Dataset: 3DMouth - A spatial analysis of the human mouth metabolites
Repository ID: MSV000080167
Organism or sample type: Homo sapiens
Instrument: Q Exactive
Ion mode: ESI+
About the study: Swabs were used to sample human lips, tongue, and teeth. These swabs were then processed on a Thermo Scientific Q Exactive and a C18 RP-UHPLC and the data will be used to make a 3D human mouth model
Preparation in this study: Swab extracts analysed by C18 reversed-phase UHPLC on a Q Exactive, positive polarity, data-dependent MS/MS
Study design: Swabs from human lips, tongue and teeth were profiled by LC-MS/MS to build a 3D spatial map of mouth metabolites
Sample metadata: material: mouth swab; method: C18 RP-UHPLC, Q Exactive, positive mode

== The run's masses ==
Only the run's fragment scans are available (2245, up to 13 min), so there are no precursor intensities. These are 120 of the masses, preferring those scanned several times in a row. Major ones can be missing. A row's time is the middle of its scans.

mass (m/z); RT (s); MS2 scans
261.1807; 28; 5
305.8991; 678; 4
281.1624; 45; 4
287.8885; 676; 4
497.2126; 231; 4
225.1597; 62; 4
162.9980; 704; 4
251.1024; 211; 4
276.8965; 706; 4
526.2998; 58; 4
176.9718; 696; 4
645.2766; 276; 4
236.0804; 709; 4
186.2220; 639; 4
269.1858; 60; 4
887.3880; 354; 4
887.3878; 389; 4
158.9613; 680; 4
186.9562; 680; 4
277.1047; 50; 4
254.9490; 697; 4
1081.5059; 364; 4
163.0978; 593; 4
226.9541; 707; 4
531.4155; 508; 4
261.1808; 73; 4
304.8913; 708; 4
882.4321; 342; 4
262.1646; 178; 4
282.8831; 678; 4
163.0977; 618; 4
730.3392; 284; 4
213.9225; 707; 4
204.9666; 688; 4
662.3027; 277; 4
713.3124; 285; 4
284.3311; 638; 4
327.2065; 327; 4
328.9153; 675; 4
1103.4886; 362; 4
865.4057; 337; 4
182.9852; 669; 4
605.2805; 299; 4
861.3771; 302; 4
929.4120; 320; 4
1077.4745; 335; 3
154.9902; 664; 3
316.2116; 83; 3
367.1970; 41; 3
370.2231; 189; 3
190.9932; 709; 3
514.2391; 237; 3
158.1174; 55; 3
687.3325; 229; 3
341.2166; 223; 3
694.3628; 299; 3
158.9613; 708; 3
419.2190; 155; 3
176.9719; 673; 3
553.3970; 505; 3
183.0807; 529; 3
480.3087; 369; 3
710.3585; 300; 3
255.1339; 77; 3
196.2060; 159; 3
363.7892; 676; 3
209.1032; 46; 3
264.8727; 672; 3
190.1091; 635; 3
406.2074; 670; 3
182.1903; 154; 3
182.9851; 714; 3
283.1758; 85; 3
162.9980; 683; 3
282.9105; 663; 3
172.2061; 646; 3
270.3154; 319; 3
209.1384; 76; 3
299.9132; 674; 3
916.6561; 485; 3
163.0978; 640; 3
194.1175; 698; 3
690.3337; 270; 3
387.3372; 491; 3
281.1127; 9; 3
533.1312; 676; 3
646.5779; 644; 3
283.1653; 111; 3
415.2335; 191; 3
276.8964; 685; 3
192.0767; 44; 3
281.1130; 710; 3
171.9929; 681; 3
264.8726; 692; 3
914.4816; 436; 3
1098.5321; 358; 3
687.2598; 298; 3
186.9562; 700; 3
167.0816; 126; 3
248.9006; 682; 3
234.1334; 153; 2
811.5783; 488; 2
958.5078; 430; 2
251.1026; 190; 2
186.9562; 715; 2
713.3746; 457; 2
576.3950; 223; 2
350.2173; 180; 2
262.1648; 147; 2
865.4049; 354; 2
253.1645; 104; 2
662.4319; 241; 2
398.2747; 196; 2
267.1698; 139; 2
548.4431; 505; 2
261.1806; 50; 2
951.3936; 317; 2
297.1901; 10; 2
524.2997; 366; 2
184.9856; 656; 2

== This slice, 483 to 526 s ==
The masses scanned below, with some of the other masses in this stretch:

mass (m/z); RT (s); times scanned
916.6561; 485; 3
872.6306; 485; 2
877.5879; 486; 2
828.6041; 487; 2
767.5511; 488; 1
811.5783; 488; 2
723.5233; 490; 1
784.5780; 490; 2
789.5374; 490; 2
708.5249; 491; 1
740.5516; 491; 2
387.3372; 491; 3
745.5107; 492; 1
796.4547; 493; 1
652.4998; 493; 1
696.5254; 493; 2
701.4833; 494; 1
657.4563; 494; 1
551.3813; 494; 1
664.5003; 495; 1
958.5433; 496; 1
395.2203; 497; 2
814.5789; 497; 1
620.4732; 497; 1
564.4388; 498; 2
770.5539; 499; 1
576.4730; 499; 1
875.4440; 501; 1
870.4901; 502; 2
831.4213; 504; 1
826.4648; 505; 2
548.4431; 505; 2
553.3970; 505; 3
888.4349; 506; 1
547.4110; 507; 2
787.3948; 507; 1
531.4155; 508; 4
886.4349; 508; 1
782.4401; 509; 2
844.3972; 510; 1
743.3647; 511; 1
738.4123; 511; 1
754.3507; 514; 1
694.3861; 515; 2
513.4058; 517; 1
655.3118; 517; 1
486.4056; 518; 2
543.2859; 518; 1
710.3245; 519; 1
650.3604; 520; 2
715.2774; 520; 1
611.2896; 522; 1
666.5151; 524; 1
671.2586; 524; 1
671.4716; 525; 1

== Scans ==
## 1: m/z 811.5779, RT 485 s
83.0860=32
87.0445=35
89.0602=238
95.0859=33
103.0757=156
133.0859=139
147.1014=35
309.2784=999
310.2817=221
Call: Tentatively CCCCCCCCC=CCCCCCCCC(=O)OCCOCCOCCOCCOCCOCCOCCOCCOCCOCCOCCOCCO or a related isomer (C42H82O14, [M+H]+). Estimated probability 0.63.
Fragment ions: m/z 89.0602 C4H9O2+; m/z 103.0757 C5H11O2+; m/z 133.0859 C6H13O3+; m/z 309.2784 C20H37O2+

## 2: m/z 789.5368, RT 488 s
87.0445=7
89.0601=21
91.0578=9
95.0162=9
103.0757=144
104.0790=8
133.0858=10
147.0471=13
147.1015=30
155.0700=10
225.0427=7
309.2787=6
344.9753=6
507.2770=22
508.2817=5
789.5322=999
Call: Ion C40H78NaO13+, likely [M+Na]+ of C40H78O13; structure open. Another ion of the same compound would help confirm this. Estimated probability 0.74.
Fragment ions: m/z 87.0445 C4H7O2+; m/z 89.0601 C4H9O2+; m/z 103.0757 C5H11O2+; m/z 133.0858 C6H13O3+; m/z 147.1015 C7H15O3+; m/z 507.2770 C22H44NaO11+; m/z 789.5322 precursor

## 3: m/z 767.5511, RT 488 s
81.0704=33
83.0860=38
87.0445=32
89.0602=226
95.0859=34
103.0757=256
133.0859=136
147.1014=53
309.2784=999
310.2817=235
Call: Best ion formula, uncertain: C40H79O13+. Estimated probability 0.57.
Fragment ions: m/z 89.0602 C4H9O2+; m/z 103.0757 C5H11O2+; m/z 133.0859 C6H13O3+; m/z 147.1014 C7H15O3+; m/z 309.2784 C20H37O2+
Candidates for C40H78O13 [M+H]+, with the chance of each: CCCCCCCCC=CCCCCCCCC(=O)OCCOCCOCCOCCOCCOCCOCCOCCOCCOCCOCCO (in silico) (14%); something else (86%)

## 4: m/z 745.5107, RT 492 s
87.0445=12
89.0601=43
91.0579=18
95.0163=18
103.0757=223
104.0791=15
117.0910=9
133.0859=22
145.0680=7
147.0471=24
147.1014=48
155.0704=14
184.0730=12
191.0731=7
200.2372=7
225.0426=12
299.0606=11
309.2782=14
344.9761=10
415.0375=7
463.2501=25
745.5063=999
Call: Best ion formula, uncertain: C38H74NaO12+. Another ion of the same compound would help confirm this. Estimated probability 0.64.
Fragment ions: m/z 87.0445 C4H7O2+; m/z 89.0601 C4H9O2+; m/z 103.0757 C5H11O2+; m/z 117.0910 C6H13O2+; m/z 133.0859 C6H13O3+; m/z 147.1014 C7H15O3+; m/z 745.5063 precursor

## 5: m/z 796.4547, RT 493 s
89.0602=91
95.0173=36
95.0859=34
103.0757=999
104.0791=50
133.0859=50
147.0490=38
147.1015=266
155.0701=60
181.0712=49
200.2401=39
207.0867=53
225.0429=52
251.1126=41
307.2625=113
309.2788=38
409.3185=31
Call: Small ions: 103.0757 C5H11O2+, 89.0602 C4H9O2+.

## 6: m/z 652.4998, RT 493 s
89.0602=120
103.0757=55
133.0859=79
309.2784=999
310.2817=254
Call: Tentatively CCCCCCCCC=CCCCCCCCC(=O)OCCOCCOCCOCCOCCOCCOCCOCCO or a related isomer (C34H66O10, [M+NH4]+). Estimated probability 0.59.
Fragment ions: m/z 103.0757 C5H11O2+; m/z 309.2784 C20H37O2+

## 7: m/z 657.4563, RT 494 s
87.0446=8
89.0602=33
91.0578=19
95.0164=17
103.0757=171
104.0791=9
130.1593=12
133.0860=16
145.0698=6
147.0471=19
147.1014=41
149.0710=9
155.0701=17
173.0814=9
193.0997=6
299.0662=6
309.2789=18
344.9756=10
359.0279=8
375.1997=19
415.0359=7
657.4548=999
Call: Elutes with scan 6, and the two masses fit one molecule, C34H66O10, as [M+NH4]+ there and [M+Na]+ here. The ion is then C34H66NaO10+.
Fragment ions: m/z 87.0446 C4H7O2+; m/z 103.0757 C5H11O2+; m/z 147.1014 C7H15O3+; m/z 309.2789 C20H37O2+; m/z 375.1997 C16H32NaO8+; m/z 657.4548 precursor
Candidates for C34H66O10 [M+Na]+, with the chance of each: CCCCCCCCC=CCCCCCCCC(=O)OCCOCCOCCOCCOCCOCCOCCOCCO (14%); something else (86%)

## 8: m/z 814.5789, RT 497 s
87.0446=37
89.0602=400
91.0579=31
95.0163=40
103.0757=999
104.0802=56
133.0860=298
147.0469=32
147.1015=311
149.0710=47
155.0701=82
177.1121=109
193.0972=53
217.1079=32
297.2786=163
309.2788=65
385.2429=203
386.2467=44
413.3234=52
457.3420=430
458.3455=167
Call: Small ions: 103.0757 C5H11O2+, 89.0602 C4H9O2+. Often a marker: 89.0602 (polyethylene glycol unit); isomers are possible.

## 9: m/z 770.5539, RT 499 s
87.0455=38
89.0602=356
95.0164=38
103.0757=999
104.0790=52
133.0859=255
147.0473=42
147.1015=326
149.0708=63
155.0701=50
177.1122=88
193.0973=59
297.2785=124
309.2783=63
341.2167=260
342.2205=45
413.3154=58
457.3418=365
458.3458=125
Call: Small ions: 103.0757 C5H11O2+, 89.0602 C4H9O2+. Often a marker: 89.0602 (polyethylene glycol unit); isomers are possible.

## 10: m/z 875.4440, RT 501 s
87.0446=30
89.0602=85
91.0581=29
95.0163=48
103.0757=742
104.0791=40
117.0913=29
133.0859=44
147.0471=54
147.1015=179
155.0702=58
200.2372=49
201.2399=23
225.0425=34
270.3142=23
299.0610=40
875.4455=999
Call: Small ions: 103.0757 C5H11O2+, 89.0602 C4H9O2+.

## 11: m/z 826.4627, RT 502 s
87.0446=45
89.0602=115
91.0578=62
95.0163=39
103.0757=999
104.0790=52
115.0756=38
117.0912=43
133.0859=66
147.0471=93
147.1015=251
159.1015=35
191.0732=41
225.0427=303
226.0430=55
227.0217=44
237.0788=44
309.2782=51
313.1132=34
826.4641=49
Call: Small ions: 103.0757 C5H11O2+, 89.0602 C4H9O2+.

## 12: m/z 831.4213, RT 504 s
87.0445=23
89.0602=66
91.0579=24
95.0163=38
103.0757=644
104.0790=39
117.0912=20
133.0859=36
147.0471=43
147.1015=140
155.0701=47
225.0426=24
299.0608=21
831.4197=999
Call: Small ions: 103.0757 C5H11O2+, 89.0602 C4H9O2+.

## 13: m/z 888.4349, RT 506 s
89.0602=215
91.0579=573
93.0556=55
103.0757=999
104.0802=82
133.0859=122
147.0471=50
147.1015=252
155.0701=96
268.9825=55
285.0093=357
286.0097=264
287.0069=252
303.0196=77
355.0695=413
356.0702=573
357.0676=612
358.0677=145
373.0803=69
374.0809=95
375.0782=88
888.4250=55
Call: Small ions: 103.0757 C5H11O2+, 93.0556 C3H9O3+, 89.0602 C4H9O2+. Often a marker: 89.0602 (polyethylene glycol unit); isomers are possible.

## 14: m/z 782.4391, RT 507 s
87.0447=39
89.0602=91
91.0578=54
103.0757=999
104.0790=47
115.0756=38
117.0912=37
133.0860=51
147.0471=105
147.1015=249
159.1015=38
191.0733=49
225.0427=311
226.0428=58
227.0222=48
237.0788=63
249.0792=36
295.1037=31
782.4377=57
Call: Small ions: 103.0757 C5H11O2+, 89.0602 C4H9O2+.

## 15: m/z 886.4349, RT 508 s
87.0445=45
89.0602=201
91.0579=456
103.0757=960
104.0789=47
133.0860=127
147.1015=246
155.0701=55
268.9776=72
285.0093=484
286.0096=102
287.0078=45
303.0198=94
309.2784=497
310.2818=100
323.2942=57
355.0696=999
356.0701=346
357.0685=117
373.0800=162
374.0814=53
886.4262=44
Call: Small ions: 103.0757 C5H11O2+, 89.0602 C4H9O2+. Often a marker: 89.0602 (polyethylene glycol unit); isomers are possible.

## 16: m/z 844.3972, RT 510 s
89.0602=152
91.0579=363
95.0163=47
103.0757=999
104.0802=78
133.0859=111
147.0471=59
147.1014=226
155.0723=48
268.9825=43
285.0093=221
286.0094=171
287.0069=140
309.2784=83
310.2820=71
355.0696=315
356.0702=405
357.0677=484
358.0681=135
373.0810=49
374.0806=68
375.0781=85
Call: Small ions: 103.0757 C5H11O2+, 89.0602 C4H9O2+. Often a marker: 89.0602 (polyethylene glycol unit); isomers are possible.

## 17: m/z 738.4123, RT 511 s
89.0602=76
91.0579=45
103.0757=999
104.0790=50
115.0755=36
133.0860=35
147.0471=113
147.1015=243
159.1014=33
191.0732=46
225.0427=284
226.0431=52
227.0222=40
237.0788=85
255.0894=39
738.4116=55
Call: Small ions: 103.0757 C5H11O2+, 89.0602 C4H9O2+.

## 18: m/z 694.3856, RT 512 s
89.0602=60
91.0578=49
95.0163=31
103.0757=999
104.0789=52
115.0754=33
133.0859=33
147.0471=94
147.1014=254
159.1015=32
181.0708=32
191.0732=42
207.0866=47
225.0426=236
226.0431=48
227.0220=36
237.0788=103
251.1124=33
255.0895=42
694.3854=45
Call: Small ions: 103.0757 C5H11O2+, 89.0602 C4H9O2+.

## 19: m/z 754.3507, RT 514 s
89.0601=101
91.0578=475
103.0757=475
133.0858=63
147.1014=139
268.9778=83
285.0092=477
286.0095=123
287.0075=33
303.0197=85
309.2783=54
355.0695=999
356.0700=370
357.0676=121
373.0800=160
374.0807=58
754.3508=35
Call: Small ions: 103.0757 C5H11O2+, 89.0601 C4H9O2+.

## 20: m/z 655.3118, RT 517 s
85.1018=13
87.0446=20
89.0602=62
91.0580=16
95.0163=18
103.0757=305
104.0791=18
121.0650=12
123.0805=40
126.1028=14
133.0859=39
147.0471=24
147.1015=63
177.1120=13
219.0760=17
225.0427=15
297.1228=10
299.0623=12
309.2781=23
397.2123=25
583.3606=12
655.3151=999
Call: Best ion formula, uncertain: C37H43N4O7+. The call may need more than this one scan. Estimated probability 0.61.
Fragment ions: m/z 85.1018 C6H13+; m/z 87.0446 C4H7O2+; m/z 103.0757 C5H11O2+; m/z 123.0805 C8H11O+; m/z 126.1028 C6H12N3+; m/z 147.1015 C7H15O3+; m/z 219.0760 C11H11N2O3+; m/z 397.2123 C23H29N2O4+; m/z 655.3151 precursor

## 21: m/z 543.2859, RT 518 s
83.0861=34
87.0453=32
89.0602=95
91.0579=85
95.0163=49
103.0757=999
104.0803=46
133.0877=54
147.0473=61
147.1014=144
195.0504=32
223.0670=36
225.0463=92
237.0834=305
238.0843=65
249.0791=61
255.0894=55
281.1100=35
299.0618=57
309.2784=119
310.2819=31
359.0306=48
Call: Small ions: 103.0757 C5H11O2+, 89.0602 C4H9O2+.

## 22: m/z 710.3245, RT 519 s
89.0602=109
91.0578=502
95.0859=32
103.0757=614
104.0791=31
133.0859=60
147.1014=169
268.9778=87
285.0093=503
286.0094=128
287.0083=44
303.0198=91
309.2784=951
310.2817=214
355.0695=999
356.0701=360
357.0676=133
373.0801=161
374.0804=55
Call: Small ions: 103.0757 C5H11O2+, 89.0602 C4H9O2+.

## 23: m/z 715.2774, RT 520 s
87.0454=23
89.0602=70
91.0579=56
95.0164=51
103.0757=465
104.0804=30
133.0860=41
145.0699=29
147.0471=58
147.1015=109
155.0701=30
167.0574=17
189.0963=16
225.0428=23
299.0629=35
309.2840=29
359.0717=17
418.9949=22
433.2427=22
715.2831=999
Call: Small ions: 103.0757 C5H11O2+, 89.0602 C4H9O2+.

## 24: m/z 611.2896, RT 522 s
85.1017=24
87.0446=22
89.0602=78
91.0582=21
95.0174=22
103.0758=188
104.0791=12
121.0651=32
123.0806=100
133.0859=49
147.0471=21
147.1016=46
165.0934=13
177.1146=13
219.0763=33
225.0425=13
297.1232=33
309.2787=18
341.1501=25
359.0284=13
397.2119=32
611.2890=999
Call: Small ions: 121.0651 C8H9O+, 103.0758 C5H11O2+, 89.0602 C4H9O2+, 87.0446 C4H7O2+, 85.1017 C6H13+. Often a marker: 89.0602 (polyethylene glycol unit); isomers are possible.

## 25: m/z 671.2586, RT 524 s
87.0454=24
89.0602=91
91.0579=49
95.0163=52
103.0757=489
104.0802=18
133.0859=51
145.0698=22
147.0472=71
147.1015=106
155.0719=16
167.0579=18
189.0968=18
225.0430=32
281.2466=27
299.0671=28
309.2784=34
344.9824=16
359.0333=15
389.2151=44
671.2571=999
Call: Small ions: 103.0757 C5H11O2+, 89.0602 C4H9O2+. Often a marker: 89.0602 (polyethylene glycol unit); isomers are possible.

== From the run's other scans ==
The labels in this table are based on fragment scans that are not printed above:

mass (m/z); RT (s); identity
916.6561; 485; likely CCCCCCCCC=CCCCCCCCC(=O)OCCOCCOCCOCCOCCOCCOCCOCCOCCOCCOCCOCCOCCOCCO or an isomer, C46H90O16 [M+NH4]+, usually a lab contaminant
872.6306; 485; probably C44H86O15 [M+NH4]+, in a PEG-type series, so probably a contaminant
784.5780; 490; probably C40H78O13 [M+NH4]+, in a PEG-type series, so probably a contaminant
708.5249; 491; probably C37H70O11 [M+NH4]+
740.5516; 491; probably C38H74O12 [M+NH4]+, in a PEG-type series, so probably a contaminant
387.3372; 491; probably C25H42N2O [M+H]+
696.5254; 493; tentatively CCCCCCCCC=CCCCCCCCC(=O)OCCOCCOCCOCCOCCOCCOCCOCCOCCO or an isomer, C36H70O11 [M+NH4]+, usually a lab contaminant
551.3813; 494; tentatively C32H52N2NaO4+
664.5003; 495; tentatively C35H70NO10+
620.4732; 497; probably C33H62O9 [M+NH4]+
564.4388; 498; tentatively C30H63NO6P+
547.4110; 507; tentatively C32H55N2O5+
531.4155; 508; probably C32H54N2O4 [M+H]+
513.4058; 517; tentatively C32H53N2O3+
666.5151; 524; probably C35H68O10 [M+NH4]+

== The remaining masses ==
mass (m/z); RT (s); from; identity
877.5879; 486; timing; probably [M+Na]+ of the molecule that gives 872.6306 (C44H86O15), in a PEG-type series, so probably a contaminant
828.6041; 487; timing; probably [M+NH4]+ of the molecule that gives 811.5783 (C42H82O14), usually a lab contaminant
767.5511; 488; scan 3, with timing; probably [M+H]+ of the molecule that gives 784.5780 (C40H78O13), in a PEG-type series, so probably a contaminant
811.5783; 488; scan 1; tentatively CCCCCCCCC=CCCCCCCCC(=O)OCCOCCOCCOCCOCCOCCOCCOCCOCCOCCOCCOCCO or an isomer, C42H82O14 [M+H]+, usually a lab contaminant
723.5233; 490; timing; probably [M+H]+ of the molecule that gives 740.5516 (C38H74O12), in a PEG-type series, so probably a contaminant
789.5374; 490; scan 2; probably C40H78O13 [M+Na]+
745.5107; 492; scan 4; tentatively C38H74NaO12+
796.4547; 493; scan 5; no label
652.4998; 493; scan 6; tentatively CCCCCCCCC=CCCCCCCCC(=O)OCCOCCOCCOCCOCCOCCOCCOCCO or an isomer, C34H66O10 [M+NH4]+, usually a lab contaminant
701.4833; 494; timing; probably [M+Na]+ of the molecule that gives 696.5254 (C36H70O11), usually a lab contaminant
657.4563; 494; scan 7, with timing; probably [M+Na]+ of the molecule that gives 652.4998 (C34H66O10), usually a lab contaminant
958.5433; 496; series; likely an ethoxylated polymer, in a series with steps of C2H4O
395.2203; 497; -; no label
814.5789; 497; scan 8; no label
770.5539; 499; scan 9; no label
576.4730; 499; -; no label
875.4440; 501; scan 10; no label
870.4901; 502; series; likely an ethoxylated polymer, in a series with steps of C2H4O
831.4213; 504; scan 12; no label
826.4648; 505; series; likely an ethoxylated polymer, in a series with steps of C2H4O
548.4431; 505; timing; probably [M+NH4]+ of the molecule that gives 531.4155 (C32H54N2O4)
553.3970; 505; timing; probably [M+Na]+ of the molecule that gives 531.4155 (C32H54N2O4)
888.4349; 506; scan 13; no label
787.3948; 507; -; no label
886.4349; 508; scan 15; no label
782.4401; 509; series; likely an ethoxylated polymer, in a series with steps of C2H4O
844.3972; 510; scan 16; no label
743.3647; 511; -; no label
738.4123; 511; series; likely an ethoxylated polymer, in a series with steps of C2H4O
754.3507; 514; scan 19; no label
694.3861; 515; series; likely an ethoxylated polymer, in a series with steps of C2H4O
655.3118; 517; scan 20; tentatively C37H43N4O7+
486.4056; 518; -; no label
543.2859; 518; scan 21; no label
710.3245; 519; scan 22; no label
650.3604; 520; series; likely an ethoxylated polymer, in a series with steps of C2H4O
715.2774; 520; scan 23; no label
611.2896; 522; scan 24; no label
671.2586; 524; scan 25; no label
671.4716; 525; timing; probably [M+Na]+ of the molecule that gives 666.5151 (C35H68O10)

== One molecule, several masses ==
- At 485 s, 2 masses probably come from one molecule, C44H86O15, in a PEG-type series, so probably a contaminant: 872.6306 [M+NH4]+ and 877.5879 [M+Na]+.
- At 488 s, 2 masses probably come from one molecule, tentatively CCCCCCCCC=CCCCCCCCC(=O)OCCOCCOCCOCCOCCOCCOCCOCCOCCOCCOCCOCCO or an isomer (C42H82O14), usually a lab contaminant: 811.5783 [M+H]+ and 828.6041 [M+NH4]+.
- At 490 s, 2 masses probably come from one molecule, C40H78O13, in a PEG-type series, so probably a contaminant: 784.5780 [M+NH4]+ and 767.5511 [M+H]+.
- At 491 s, 2 masses probably come from one molecule, C38H74O12, in a PEG-type series, so probably a contaminant: 740.5516 [M+NH4]+ and 723.5233 [M+H]+.
- At 493 s, 2 masses probably come from one molecule, tentatively CCCCCCCCC=CCCCCCCCC(=O)OCCOCCOCCOCCOCCOCCOCCOCCO or an isomer (C34H66O10), usually a lab contaminant: 652.4998 [M+NH4]+ and 657.4563 [M+Na]+.
- At 493 s, 2 masses probably come from one molecule, tentatively CCCCCCCCC=CCCCCCCCC(=O)OCCOCCOCCOCCOCCOCCOCCOCCOCCO or an isomer (C36H70O11), usually a lab contaminant: 696.5254 [M+NH4]+ and 701.4833 [M+Na]+.
- At 508 s, 3 masses probably come from one molecule, C32H54N2O4: 531.4155 [M+H]+, 553.3970 [M+Na]+ and 548.4431 [M+NH4]+.
- At 524 s, 2 masses probably come from one molecule, C35H68O10: 666.5151 [M+NH4]+ and 671.4716 [M+Na]+.